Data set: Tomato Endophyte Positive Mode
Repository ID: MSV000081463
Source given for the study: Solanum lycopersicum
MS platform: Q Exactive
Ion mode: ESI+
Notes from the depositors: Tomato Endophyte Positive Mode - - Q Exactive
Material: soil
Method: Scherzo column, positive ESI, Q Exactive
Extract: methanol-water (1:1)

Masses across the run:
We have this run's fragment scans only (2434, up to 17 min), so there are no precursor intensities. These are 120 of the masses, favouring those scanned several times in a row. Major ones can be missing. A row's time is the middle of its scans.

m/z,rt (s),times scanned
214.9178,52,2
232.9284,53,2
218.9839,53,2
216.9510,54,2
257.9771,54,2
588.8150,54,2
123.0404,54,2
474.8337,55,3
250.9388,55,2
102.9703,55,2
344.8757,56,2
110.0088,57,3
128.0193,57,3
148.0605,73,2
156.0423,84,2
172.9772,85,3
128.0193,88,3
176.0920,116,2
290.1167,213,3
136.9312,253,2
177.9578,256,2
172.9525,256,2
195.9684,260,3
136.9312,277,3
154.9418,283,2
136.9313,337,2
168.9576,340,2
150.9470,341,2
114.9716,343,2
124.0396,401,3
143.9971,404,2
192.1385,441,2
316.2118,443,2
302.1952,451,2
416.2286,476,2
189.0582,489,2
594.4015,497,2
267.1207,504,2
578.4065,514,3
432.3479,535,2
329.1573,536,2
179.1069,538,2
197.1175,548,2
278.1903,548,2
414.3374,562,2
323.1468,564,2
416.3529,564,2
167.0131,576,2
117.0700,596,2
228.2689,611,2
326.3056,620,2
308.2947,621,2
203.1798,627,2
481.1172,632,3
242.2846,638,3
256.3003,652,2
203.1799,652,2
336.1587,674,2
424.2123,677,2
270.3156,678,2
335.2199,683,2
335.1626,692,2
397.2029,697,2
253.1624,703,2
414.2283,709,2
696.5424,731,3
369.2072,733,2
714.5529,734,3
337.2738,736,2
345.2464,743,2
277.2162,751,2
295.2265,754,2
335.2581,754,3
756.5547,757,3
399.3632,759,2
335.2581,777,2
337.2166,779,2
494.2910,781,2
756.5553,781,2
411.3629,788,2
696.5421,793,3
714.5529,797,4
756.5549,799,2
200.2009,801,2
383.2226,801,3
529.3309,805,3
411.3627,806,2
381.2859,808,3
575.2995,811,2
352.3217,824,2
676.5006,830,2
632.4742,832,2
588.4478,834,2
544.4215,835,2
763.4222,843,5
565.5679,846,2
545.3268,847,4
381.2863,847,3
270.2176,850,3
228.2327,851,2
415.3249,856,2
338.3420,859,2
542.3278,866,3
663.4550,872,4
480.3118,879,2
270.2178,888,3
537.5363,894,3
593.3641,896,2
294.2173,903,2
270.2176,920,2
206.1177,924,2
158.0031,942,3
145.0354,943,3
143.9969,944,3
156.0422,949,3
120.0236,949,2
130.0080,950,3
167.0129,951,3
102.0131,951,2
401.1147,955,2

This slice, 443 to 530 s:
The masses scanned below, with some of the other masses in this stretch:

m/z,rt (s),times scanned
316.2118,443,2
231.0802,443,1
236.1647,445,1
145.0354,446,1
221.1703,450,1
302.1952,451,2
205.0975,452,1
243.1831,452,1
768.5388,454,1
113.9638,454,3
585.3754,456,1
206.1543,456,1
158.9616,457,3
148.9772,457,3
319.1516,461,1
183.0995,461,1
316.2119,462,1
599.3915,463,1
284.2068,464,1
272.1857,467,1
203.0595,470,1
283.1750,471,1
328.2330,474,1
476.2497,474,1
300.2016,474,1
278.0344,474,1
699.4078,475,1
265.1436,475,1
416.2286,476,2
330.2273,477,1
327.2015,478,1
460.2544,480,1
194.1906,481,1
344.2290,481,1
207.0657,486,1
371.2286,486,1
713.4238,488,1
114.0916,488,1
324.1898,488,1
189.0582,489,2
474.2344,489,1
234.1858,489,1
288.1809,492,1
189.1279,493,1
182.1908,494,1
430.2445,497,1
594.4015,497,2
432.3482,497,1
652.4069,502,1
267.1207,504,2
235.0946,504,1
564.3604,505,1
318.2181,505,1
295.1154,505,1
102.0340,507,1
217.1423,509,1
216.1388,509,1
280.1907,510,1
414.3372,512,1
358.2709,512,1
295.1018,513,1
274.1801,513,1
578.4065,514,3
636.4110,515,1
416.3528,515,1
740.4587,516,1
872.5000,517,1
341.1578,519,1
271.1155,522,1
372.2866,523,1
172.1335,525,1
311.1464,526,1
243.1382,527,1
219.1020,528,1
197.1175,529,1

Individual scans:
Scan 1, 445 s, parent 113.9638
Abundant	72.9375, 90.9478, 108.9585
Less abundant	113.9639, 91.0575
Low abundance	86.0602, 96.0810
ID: Probably not a sample metabolite as such: iron adduct ion, FeC2H4NO+. Estimated probability 0.97.

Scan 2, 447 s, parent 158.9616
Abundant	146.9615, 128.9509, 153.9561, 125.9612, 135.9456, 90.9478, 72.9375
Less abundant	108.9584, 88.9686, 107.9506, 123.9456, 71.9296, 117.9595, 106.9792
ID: Likely salt cluster ion. Estimated probability 0.80.

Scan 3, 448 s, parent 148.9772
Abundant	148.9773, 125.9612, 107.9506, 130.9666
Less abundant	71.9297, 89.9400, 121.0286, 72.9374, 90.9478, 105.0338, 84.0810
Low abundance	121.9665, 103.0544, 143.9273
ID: Probably not a sample metabolite as such: iron adduct ion, FeC2H7NO3+. Estimated probability 0.97.

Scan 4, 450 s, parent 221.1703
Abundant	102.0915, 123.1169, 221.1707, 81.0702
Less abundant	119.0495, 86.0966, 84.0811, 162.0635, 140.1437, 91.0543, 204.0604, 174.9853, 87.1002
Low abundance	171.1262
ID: Fragments with one fitting formula: 86.0966 C5H12N+.

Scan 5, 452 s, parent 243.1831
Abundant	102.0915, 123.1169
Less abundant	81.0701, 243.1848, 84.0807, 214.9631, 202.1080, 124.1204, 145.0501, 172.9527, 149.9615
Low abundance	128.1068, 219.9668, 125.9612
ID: Fragments with one fitting formula: 123.1169 C9H15+, 84.0807 C5H10N+, 81.0701 C6H9+. Possible markers: 84.0807 (lysine or pipecolate immonium).

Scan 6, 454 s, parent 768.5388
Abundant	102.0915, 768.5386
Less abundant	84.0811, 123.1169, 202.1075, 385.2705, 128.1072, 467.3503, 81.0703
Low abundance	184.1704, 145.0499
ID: Fragments with one fitting formula: 123.1169 C9H15+, 84.0811 C5H10N+, 81.0703 C6H9+. Possible markers: 84.0811 (lysine or pipecolate immonium).

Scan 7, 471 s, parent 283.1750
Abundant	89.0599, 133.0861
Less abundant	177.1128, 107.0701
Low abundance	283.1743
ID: C12H26O7, seen as [M+H]+. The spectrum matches Hexaethylene glycol, OCCOCCOCCOCCOCCOCCO (MSI level 2).
Assigned peaks: m/z 89.0599 C4H9O2+ (piece *CCOCCO) | m/z 133.0861 C6H13O3+ (piece *CCOCCOCCO) | m/z 177.1128 C8H17O4+ (piece *CCOCCOCCOCCO) | m/z 283.1743 precursor

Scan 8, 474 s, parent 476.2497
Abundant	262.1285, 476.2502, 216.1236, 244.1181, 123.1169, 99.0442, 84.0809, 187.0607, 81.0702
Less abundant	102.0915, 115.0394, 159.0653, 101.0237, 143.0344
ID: Candidate ion formulas, none certain: C22H38NO10+, score 0.85. If C22H38NO10+: fragments: 262.1285 C11H20NO6+, 244.1181 C11H18NO5+, 216.1236 C10H18NO4+, 187.0607 C8H11O5+, 159.0653 C7H11O4+, 143.0344 C6H7O4+, 123.1169 C9H15+, 115.0394 C5H7O3+, 101.0237 C4H5O3+, 99.0442 C5H7O2+, 81.0702 C6H9+.

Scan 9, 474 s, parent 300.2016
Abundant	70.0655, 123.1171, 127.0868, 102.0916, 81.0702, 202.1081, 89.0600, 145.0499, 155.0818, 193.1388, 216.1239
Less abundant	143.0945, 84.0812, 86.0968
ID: Comes out with scan 7, and together they fit one molecule, C12H26O7, as [M+H]+ there and [M+NH4]+ here. So this ion is probably C12H30NO7+.
Assigned peaks: m/z 70.0655 C4H8N+ | m/z 81.0702 C6H9+ | m/z 84.0812 C5H10N+ | m/z 86.0968 C5H12N+ | m/z 89.0600 C4H9O2+ | m/z 102.0916 C5H12NO+ | m/z 123.1171 C9H15+ | m/z 145.0499 C6H9O4+ | m/z 202.1081 C9H16NO4+ | m/z 216.1239 C10H18NO4+

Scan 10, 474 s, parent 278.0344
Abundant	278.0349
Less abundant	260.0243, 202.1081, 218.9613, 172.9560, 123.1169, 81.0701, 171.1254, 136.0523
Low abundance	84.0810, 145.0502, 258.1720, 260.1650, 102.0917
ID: Likely formula C11H13Cl2NO3 ([M+H]+, ion C11H14Cl2NO3+). Estimated probability 0.70.
Assigned peaks: m/z 81.0701 C6H9+ | m/z 84.0810 C5H10N+ | m/z 102.0917 C5H12NO+ | m/z 136.0523 C5H11ClNO+ | m/z 172.9560 C7H3Cl2O+ | m/z 218.9613 C8H5Cl2O3+ | m/z 260.0243 C11H12Cl2NO2+ | m/z 278.0349 precursor
Candidates for C11H13Cl2NO3 [M+H]+, with the chance of each: Furilazole, CC1(C)OC(c2ccco2)CN1C(=O)C(Cl)Cl 32% | something else 68%

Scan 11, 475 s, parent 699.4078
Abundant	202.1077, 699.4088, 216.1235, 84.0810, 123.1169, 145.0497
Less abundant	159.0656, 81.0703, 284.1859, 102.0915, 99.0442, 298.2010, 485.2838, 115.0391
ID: Candidate ion formulas, none certain: C35H59N2O12+, score 0.09. Fragments with one fitting formula: 123.1169 C9H15+, 115.0391 C5H7O3+, 84.0810 C5H10N+, 81.0703 C6H9+. Possible markers: 84.0810 (lysine or pipecolate immonium).

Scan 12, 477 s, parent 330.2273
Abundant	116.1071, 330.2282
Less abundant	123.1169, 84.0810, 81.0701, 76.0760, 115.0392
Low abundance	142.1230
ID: Likely formula C17H31NO5 ([M+H]+, ion C17H32NO5+). Estimated probability 0.97.
Assigned peaks: m/z 76.0760 C3H10NO+ | m/z 81.0701 C6H9+ | m/z 84.0810 C5H10N+ | m/z 115.0392 C5H7O3+ | m/z 116.1071 C6H14NO+ | m/z 123.1169 C9H15+ | m/z 142.1230 C8H16NO+ | m/z 330.2282 precursor
Candidates for C17H31NO5 [M+H]+, with the chance of each: COCCN1C(C)(C)CC(OC(=O)CCCC(=O)O)CC1(C)C (in silico) 9% | COCCN1C(C)(C)CC(OC(=O)CCC(=O)OC)CC1(C)C (in silico) 6% | something else 85%

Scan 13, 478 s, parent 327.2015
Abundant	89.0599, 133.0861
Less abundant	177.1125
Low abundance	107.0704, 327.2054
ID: Ion formula C14H31O8+; adduct and structure open. Estimated probability 1.00.
Assigned peaks: m/z 89.0599 C4H9O2+ | m/z 107.0704 C4H11O3+ | m/z 133.0861 C6H13O3+ | m/z 177.1125 C8H17O4+ | m/z 327.2054 precursor

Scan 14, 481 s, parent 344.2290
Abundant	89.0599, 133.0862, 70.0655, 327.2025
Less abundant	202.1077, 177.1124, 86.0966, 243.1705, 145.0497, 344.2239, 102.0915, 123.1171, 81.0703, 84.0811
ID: Ion formula C14H34NO8+; adduct and structure open. Estimated probability 1.00. Likely class: Organooxygen compounds.
Assigned peaks: m/z 81.0703 C6H9+ | m/z 89.0599 C4H9O2+ | m/z 123.1171 C9H15+ | m/z 133.0862 C6H13O3+ | m/z 145.0497 C6H9O4+ | m/z 177.1124 C8H17O4+ | m/z 327.2025 C14H31O8+

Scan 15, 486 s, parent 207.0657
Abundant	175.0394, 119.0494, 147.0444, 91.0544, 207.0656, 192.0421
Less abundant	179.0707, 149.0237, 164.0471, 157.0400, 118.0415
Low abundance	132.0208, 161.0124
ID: [M+H-H2O]+, C11H12O5, COc1cc(C=CC(=O)O)cc(OC)c1O, Sinapic acid [level 2].
Assigned peaks: m/z 91.0544 C7H7+ benzyl/tropylium | m/z 119.0494 C8H7O+ | m/z 147.0444 C9H7O2+ coumaroyl acylium | m/z 149.0237 C8H5O3+ | m/z 175.0394 C10H7O3+ | m/z 179.0707 C10H11O3+ | m/z 192.0421 C10H8O4+• | m/z 207.0656 precursor

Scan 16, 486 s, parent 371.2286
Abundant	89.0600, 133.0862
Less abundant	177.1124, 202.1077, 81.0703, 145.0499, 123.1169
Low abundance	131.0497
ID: [M+H]+ of C16H34O9: Octaethylene glycol, OCCOCCOCCOCCOCCOCCOCCOCCO. Estimated probability 0.90. Likely class: Organooxygen compounds.
Assigned peaks: m/z 81.0703 C6H9+ | m/z 89.0600 C4H9O2+ (piece *CCOCCO) | m/z 123.1169 C9H15+ | m/z 131.0497 C9H7O+ | m/z 133.0862 C6H13O3+ (piece *CCOCCOCCO) | m/z 145.0499 C6H9O4+ | m/z 177.1124 C8H17O4+ (piece *CCOCCOCCOCCO)
Candidates for C16H34O9 [M+H]+, with the chance of each: Octaethylene glycol, OCCOCCOCCOCCOCCOCCOCCOCCO 90% | something else 10%

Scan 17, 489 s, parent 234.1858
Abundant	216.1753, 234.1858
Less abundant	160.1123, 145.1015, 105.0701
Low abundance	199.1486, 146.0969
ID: Likely formula C15H23NO ([M+H]+, ion C15H24NO+). Estimated probability 0.96.
Assigned peaks: m/z 105.0701 C8H9+ | m/z 145.1015 C11H13+ | m/z 160.1123 C11H14N+ | m/z 199.1486 C15H19+ | m/z 216.1753 C15H22N+ | m/z 234.1858 precursor
Candidates for C15H23NO [M+H]+, with the chance of each: Cananodine, Cc1ccc2c(n1)CC(C(C)(C)O)CCC2C 10% | something else 90%

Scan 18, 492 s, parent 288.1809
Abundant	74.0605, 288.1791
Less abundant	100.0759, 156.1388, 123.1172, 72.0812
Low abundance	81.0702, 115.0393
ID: Likely formula C14H25NO5 ([M+H]+, ion C14H26NO5+). Estimated probability 0.99.
Assigned peaks: m/z 72.0812 C4H10N+ | m/z 74.0605 C3H8NO+ | m/z 81.0702 C6H9+ | m/z 100.0759 C5H10NO+ | m/z 123.1172 C9H15+ | m/z 156.1388 C9H18NO+ | m/z 288.1791 precursor
Candidates for C14H25NO5 [M+H]+, with the chance of each: COC(=O)CCC(=O)OC1CC(C)(C)N(O)C(C)(C)C1 16% | CC1(C)CC(OC(=O)CCCC(=O)O)CC(C)(C)N1O (in silico) 11% | CC(CC(=O)O)C(=O)OC1CC(C)(C)N(O)C(C)(C)C1 4% | something else 69%

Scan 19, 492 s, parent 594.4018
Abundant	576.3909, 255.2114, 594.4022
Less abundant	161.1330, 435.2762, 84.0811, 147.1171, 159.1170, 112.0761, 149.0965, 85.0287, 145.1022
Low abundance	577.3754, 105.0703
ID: Likely formula C33H55NO8 ([M+H]+, ion C33H56NO8+). Estimated probability 0.97.
Assigned peaks: m/z 84.0811 C5H10N+ | m/z 85.0287 C4H5O2+ | m/z 112.0761 C6H10NO+ | m/z 145.1022 C11H13+ | m/z 147.1171 C11H15+ | m/z 149.0965 C10H13O+ | m/z 159.1170 C12H15+ | m/z 161.1330 C12H17+ | m/z 255.2114 C19H27+ | m/z 435.2762 C25H39O6+ | m/z 576.3909 C33H54NO7+ | m/z 594.4022 precursor
Candidates for C33H55NO8 [M+H]+, with the chance of each: CC1CNC2(OC3CC4C5CCC6CC(OC7OC(CO)C(O)C(O)C7O)CCC6(C)C5CCC4(C)C3C2C)C(O)C1 (in silico) 12% | something else 88%

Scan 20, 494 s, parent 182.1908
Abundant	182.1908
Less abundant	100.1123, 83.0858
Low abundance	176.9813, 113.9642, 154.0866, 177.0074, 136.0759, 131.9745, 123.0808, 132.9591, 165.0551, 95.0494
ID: Ion formula C12H24N+; adduct and structure open. Estimated probability 1.00.
Assigned peaks: m/z 83.0858 C6H11+ | m/z 100.1123 C6H14N+ | m/z 182.1908 precursor

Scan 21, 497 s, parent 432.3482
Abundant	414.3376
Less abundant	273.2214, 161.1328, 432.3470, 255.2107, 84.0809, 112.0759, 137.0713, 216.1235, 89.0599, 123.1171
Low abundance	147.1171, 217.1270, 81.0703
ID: Likely formula C27H45NO3 ([M+H]+, ion C27H46NO3+). Estimated probability 0.95.
Assigned peaks: m/z 84.0809 C5H10N+ | m/z 112.0759 C6H10NO+ | m/z 123.1171 C9H15+ | m/z 147.1171 C11H15+ | m/z 161.1328 C12H17+ | m/z 255.2107 C19H27+ | m/z 273.2214 C19H29O+ | m/z 414.3376 C27H44NO2+ | m/z 432.3470 precursor
Candidates for C27H45NO3 [M+H]+, with the chance of each: CC1CNC2(OC3CC4C5CCC6CC(O)CCC6(C)C5CCC4(C)C3C2C)C(O)C1 10% | something else 90%

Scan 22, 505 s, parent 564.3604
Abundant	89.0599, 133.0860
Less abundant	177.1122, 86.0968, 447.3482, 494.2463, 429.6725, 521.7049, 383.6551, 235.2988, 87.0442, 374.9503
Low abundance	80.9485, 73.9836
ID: [M+NH4]+ of C24H50O13: dodecaethylene glycol, OCCOCCOCCOCCOCCOCCOCCOCCOCCOCCOCCOCCO. Estimated probability 0.93.
Assigned peaks: m/z 87.0442 C4H7O2+ | m/z 89.0599 C4H9O2+ (piece *CCOCCO) | m/z 133.0860 C6H13O3+ (piece *CCOCCOCCO) | m/z 177.1122 C8H17O4+ (piece *CCOCCOCCOCCO)
Candidates for C24H50O13 [M+NH4]+, with the chance of each: dodecaethylene glycol, OCCOCCOCCOCCOCCOCCOCCOCCOCCOCCOCCOCCO 93% | something else 7%

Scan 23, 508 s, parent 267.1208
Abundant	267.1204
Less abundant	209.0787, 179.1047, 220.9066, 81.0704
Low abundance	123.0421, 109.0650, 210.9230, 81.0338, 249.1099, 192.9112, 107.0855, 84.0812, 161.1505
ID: Likely formula C12H20O5 ([M+Na]+, ion C12H20NaO5+). Estimated probability 0.94.
Assigned peaks: m/z 81.0338 C5H5O+ | m/z 81.0704 C6H9+ | m/z 107.0855 C8H11+ | m/z 109.0650 C7H9O+ | m/z 123.0421 C5H8NaO2+ | m/z 179.1047 C9H16NaO2+ | m/z 209.0787 C9H14NaO4+ | m/z 249.1099 C12H18NaO4+ | m/z 267.1204 precursor

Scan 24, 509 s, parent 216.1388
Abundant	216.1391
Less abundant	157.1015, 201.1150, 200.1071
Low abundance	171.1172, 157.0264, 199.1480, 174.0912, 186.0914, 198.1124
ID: Likely formula C14H17NO ([M+H]+, ion C14H18NO+). Estimated probability 0.84.
Assigned peaks: m/z 157.1015 C12H13+ | m/z 171.1172 C13H15+ | m/z 174.0912 C11H12NO+ | m/z 186.0914 C12H12NO+ | m/z 200.1071 C13H14NO+ | m/z 201.1150 C13H15NO+• | m/z 216.1391 precursor

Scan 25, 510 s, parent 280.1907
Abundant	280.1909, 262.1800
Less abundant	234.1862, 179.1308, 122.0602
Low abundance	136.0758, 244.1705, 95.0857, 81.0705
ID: Likely formula C16H25NO3 ([M+H]+, ion C16H26NO3+). Estimated probability 0.98.
Assigned peaks: m/z 122.0602 C7H8NO+ | m/z 136.0758 C8H10NO+ | m/z 179.1308 C11H17NO+• | m/z 234.1862 C15H24NO+ | m/z 262.1800 C16H24NO2+ | m/z 280.1909 precursor

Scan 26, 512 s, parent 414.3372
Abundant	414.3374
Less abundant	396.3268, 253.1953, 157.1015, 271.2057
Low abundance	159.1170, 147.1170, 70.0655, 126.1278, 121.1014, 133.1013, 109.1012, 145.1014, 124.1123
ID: Level 2: Solasodine | C27H43NO2 | [M+H]+ | CC1CCC2(NC1)OC1CC3C4CC=C5CC(O)CCC5(C)C4CCC3(C)C1C2C.
Assigned peaks: m/z 70.0655 C4H8N+ | m/z 109.1012 C8H13+ | m/z 121.1014 C9H13+ | m/z 124.1123 C8H14N+ | m/z 126.1278 C8H16N+ | m/z 133.1013 C10H13+ | m/z 145.1014 C11H13+ | m/z 147.1170 C11H15+ | m/z 157.1015 C12H13+ | m/z 159.1170 C12H15+ | m/z 253.1953 C19H25+ | m/z 271.2057 C19H27O+ | m/z 396.3268 C27H42NO+ | m/z 414.3374 precursor

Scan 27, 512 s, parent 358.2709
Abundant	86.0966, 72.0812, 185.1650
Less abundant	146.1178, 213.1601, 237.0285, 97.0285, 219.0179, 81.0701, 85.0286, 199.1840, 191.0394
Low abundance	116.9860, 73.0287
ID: Likely formula C18H35N3O4 ([M+H]+, ion C18H36N3O4+). Estimated probability 0.94.
Assigned peaks: m/z 72.0812 C4H10N+ | m/z 73.0287 C3H5O2+ | m/z 81.0701 C6H9+ | m/z 85.0286 C4H5O2+ | m/z 86.0966 C5H12N+ | m/z 97.0285 C5H5O2+ | m/z 146.1178 C7H16NO2+ | m/z 185.1650 C10H21N2O+ | m/z 213.1601 C11H21N2O2+

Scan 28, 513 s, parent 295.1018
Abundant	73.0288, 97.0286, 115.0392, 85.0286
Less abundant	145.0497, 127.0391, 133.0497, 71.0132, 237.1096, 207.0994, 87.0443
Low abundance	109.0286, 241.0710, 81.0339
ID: Ion formula C11H19O9+; adduct and structure open. Estimated probability 1.00.
Assigned peaks: m/z 71.0132 C3H3O2+ | m/z 73.0288 C3H5O2+ | m/z 85.0286 C4H5O2+ | m/z 87.0443 C4H7O2+ | m/z 97.0286 C5H5O2+ | m/z 109.0286 C6H5O2+ | m/z 115.0392 C5H7O3+ | m/z 127.0391 C6H7O3+ | m/z 133.0497 C5H9O4+ | m/z 145.0497 C6H9O4+

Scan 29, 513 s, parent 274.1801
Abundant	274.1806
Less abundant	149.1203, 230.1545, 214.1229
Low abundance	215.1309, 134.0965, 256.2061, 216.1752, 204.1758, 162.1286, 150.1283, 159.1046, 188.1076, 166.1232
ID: Ion formula C17H24NO2+; adduct and structure open. Estimated probability 0.92.
Assigned peaks: m/z 134.0965 C9H12N+ | m/z 149.1203 C10H15N+• | m/z 150.1283 C10H16N+ | m/z 162.1286 C11H16N+ | m/z 166.1232 C10H16NO+ | m/z 188.1076 C12H14NO+ | m/z 204.1758 C14H22N+ | m/z 214.1229 C14H16NO+ | m/z 215.1309 C14H17NO+• | m/z 216.1752 C15H22N+ | m/z 230.1545 C15H20NO+ | m/z 274.1806 precursor

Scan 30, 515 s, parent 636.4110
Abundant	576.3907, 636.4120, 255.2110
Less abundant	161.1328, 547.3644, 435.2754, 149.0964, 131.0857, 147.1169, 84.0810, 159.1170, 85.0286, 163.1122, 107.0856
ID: Likely formula C35H57NO9 ([M+H]+, ion C35H58NO9+). Estimated probability 0.94. Likely class: Steroids and steroid derivatives.
Assigned peaks: m/z 84.0810 C5H10N+ | m/z 85.0286 C4H5O2+ | m/z 107.0856 C8H11+ | m/z 131.0857 C10H11+ | m/z 147.1169 C11H15+ | m/z 149.0964 C10H13O+ | m/z 159.1170 C12H15+ | m/z 161.1328 C12H17+ | m/z 163.1122 C11H15O+ | m/z 255.2110 C19H27+ | m/z 435.2754 C25H39O6+ | m/z 547.3644 C32H51O7+ | m/z 576.3907 C33H54NO7+ | m/z 636.4120 precursor
Candidates for C35H57NO9 [M+H]+, with the chance of each: CC(=O)OC1CC(C)CNC12OC1CC3C4CCC5CC(OC6OC(CO)C(O)C(O)C6O)CCC5(C)C4CCC3(C)C1C2C (in silico) 18% | something else 82%

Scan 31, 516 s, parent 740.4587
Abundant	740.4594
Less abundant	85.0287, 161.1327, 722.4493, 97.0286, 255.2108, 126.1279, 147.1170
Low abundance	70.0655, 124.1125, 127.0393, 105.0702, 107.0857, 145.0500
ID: Likely formula C39H65NO12 ([M+H]+, ion C39H66NO12+). Estimated probability 0.99.
Assigned peaks: m/z 70.0655 C4H8N+ | m/z 85.0287 C4H5O2+ | m/z 97.0286 C5H5O2+ | m/z 105.0702 C8H9+ | m/z 107.0857 C8H11+ | m/z 124.1125 C8H14N+ | m/z 126.1279 C8H16N+ | m/z 127.0393 C6H7O3+ | m/z 145.0500 C6H9O4+ | m/z 147.1170 C11H15+ | m/z 161.1327 C12H17+ | m/z 255.2108 C19H27+ | m/z 722.4493 C39H64NO11+ | m/z 740.4594 precursor

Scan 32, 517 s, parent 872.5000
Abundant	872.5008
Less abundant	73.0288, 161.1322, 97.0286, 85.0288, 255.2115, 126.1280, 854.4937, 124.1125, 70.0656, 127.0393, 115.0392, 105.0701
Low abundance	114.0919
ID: Likely formula C44H73NO16 ([M+H]+, ion C44H74NO16+). Estimated probability 0.97.
Assigned peaks: m/z 70.0656 C4H8N+ | m/z 73.0288 C3H5O2+ | m/z 85.0288 C4H5O2+ | m/z 97.0286 C5H5O2+ | m/z 105.0701 C8H9+ | m/z 114.0919 C6H12NO+ | m/z 115.0392 C5H7O3+ | m/z 124.1125 C8H14N+ | m/z 126.1280 C8H16N+ | m/z 127.0393 C6H7O3+ | m/z 161.1322 C12H17+ | m/z 255.2115 C19H27+ | m/z 854.4937 C44H72NO15+ | m/z 872.5008 precursor
Candidates for C44H73NO16 [M+H]+, with the chance of each: CC1CCC2(NC1)OC1CC3C4CCC5CC(OC6OC(CO)C(OC7OC(CO)C(O)C(OC8OCC(O)C(O)C8O)C7O)C(O)C6O)CCC5(C)C4CCC3(C)C1C2C 9% | CC1CCC2(NC1)OC1CC3C4CCC5CC(OC6OC(CO)C(OC7OC(CO)C(O)C(O)C7OC7OCC(O)C(O)C7O)C(O)C6O)CCC5(C)C4CCC3(C)C1C2C 5% | CC1CCC2(NC1)OC1CC3C4CCC5CC(OC6OC(CO)C(O)C(OC7OCC(O)C(O)C7O)C6OC6OC(CO)C(O)C(O)C6O)CCC5(C)C4CCC3(C)C1C2C (in silico) 3% | something else 83%

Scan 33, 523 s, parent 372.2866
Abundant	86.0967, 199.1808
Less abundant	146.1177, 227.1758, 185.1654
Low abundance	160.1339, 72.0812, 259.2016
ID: Likely formula C19H37N3O4 ([M+H]+, ion C19H38N3O4+). Estimated probability 0.99.
Assigned peaks: m/z 72.0812 C4H10N+ | m/z 86.0967 C5H12N+ | m/z 146.1177 C7H16NO2+ | m/z 160.1339 C8H18NO2+ | m/z 185.1654 C10H21N2O+ | m/z 199.1808 C11H23N2O+ | m/z 227.1758 C12H23N2O2+

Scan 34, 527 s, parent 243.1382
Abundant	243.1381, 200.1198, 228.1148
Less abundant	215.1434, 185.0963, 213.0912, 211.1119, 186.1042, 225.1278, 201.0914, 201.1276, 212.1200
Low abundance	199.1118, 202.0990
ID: Ion formula C16H19O2+; adduct and structure open. Estimated probability 1.00.
Assigned peaks: m/z 185.0963 C13H13O+ | m/z 186.1042 C13H14O+• | m/z 199.1118 C14H15O+ | m/z 200.1198 C14H16O+• | m/z 201.0914 C13H13O2+ | m/z 201.1276 C14H17O+ | m/z 211.1119 C15H15O+ | m/z 212.1200 C15H16O+• | m/z 213.0912 C14H13O2+ | m/z 215.1434 C15H19O+ | m/z 225.1278 C16H17O+ | m/z 228.1148 C15H16O2+• | m/z 243.1381 precursor

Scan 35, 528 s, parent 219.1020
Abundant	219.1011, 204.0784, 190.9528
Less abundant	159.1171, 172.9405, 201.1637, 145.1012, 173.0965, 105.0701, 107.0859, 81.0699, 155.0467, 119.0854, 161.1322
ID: Ion formula C13H15O3+; adduct and structure open. Estimated probability 0.99.
Assigned peaks: m/z 81.0699 C6H9+ | m/z 105.0701 C8H9+ | m/z 107.0859 C8H11+ | m/z 119.0854 C9H11+ | m/z 145.1012 C11H13+ | m/z 173.0965 C12H13O+ | m/z 204.0784 C12H12O3+• | m/z 219.1011 precursor

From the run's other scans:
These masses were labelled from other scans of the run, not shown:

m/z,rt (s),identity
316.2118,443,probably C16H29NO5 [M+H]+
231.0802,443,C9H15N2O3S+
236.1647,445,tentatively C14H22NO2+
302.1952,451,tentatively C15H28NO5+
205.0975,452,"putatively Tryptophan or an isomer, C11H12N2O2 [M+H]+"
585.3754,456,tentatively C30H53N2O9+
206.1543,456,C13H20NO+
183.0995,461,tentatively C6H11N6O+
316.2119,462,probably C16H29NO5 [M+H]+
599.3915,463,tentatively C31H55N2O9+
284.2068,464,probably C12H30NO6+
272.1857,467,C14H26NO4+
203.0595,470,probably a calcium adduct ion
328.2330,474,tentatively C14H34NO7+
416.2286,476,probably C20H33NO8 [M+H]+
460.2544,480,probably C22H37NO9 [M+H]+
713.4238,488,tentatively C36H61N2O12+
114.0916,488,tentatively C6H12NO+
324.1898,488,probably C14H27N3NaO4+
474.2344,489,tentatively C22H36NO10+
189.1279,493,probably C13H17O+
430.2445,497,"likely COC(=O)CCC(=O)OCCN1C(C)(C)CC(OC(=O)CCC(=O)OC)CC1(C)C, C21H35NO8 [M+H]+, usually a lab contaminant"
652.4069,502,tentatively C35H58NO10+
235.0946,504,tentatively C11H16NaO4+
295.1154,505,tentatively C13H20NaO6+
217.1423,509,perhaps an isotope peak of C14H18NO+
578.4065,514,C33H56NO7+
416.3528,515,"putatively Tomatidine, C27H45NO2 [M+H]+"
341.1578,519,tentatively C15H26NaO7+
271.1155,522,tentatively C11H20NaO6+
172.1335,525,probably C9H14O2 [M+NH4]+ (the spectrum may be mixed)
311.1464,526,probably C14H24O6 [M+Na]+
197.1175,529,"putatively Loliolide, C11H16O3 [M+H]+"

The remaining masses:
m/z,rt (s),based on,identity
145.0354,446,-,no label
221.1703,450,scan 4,no label
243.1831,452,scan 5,no label
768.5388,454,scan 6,no label
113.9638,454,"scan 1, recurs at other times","probably an iron adduct ion (perhaps background, or a peak's tail)"
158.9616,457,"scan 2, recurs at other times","probably a salt cluster ion (perhaps background, or a peak's tail)"
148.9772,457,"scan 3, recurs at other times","probably an iron adduct ion (perhaps background, or a peak's tail)"
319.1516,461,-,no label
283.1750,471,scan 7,"putatively Hexaethylene glycol, C12H26O7 [M+H]+, usually a lab contaminant"
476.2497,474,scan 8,no label
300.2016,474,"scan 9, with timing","probably [M+NH4]+ of the molecule that gives 283.1750 (putatively Hexaethylene glycol), usually a lab contaminant"
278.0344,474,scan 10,probably C11H13Cl2NO3 [M+H]+
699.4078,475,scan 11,no label
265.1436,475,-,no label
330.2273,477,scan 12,probably C17H31NO5 [M+H]+
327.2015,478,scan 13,C14H31O8+
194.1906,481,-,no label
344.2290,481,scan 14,C14H34NO8+
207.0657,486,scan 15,"putatively Sinapic acid, C11H12O5 [M+H-H2O]+"
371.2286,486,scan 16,"Octaethylene glycol, C16H34O9 [M+H]+, usually a lab contaminant"
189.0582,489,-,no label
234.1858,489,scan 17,probably C15H23NO [M+H]+
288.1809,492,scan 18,probably C14H25NO5 [M+H]+
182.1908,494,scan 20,C12H24N+
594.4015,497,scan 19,probably C33H55NO8 [M+H]+
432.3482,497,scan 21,probably C27H45NO3 [M+H]+
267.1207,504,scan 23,probably C12H20O5 [M+Na]+
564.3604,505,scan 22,"dodecaethylene glycol, C24H50O13 [M+NH4]+, usually a lab contaminant"
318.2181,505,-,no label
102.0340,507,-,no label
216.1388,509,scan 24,probably C14H17NO [M+H]+
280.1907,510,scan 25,probably C16H25NO3 [M+H]+
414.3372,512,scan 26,"putatively Solasodine, C27H43NO2 [M+H]+"
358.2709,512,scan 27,probably C18H35N3O4 [M+H]+
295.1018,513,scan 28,C11H19O9+
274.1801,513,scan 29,C17H24NO2+
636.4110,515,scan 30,probably C35H57NO9 [M+H]+
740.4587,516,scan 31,probably C39H65NO12 [M+H]+
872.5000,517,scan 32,probably C44H73NO16 [M+H]+
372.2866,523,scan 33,probably C19H37N3O4 [M+H]+
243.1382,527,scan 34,C16H19O2+
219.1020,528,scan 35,C13H15O3+

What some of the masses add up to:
- At 471 s, 2 masses probably come from one molecule, putatively Hexaethylene glycol (C12H26O7), usually a lab contaminant: 283.1750 [M+H]+ and 300.2016 [M+NH4]+.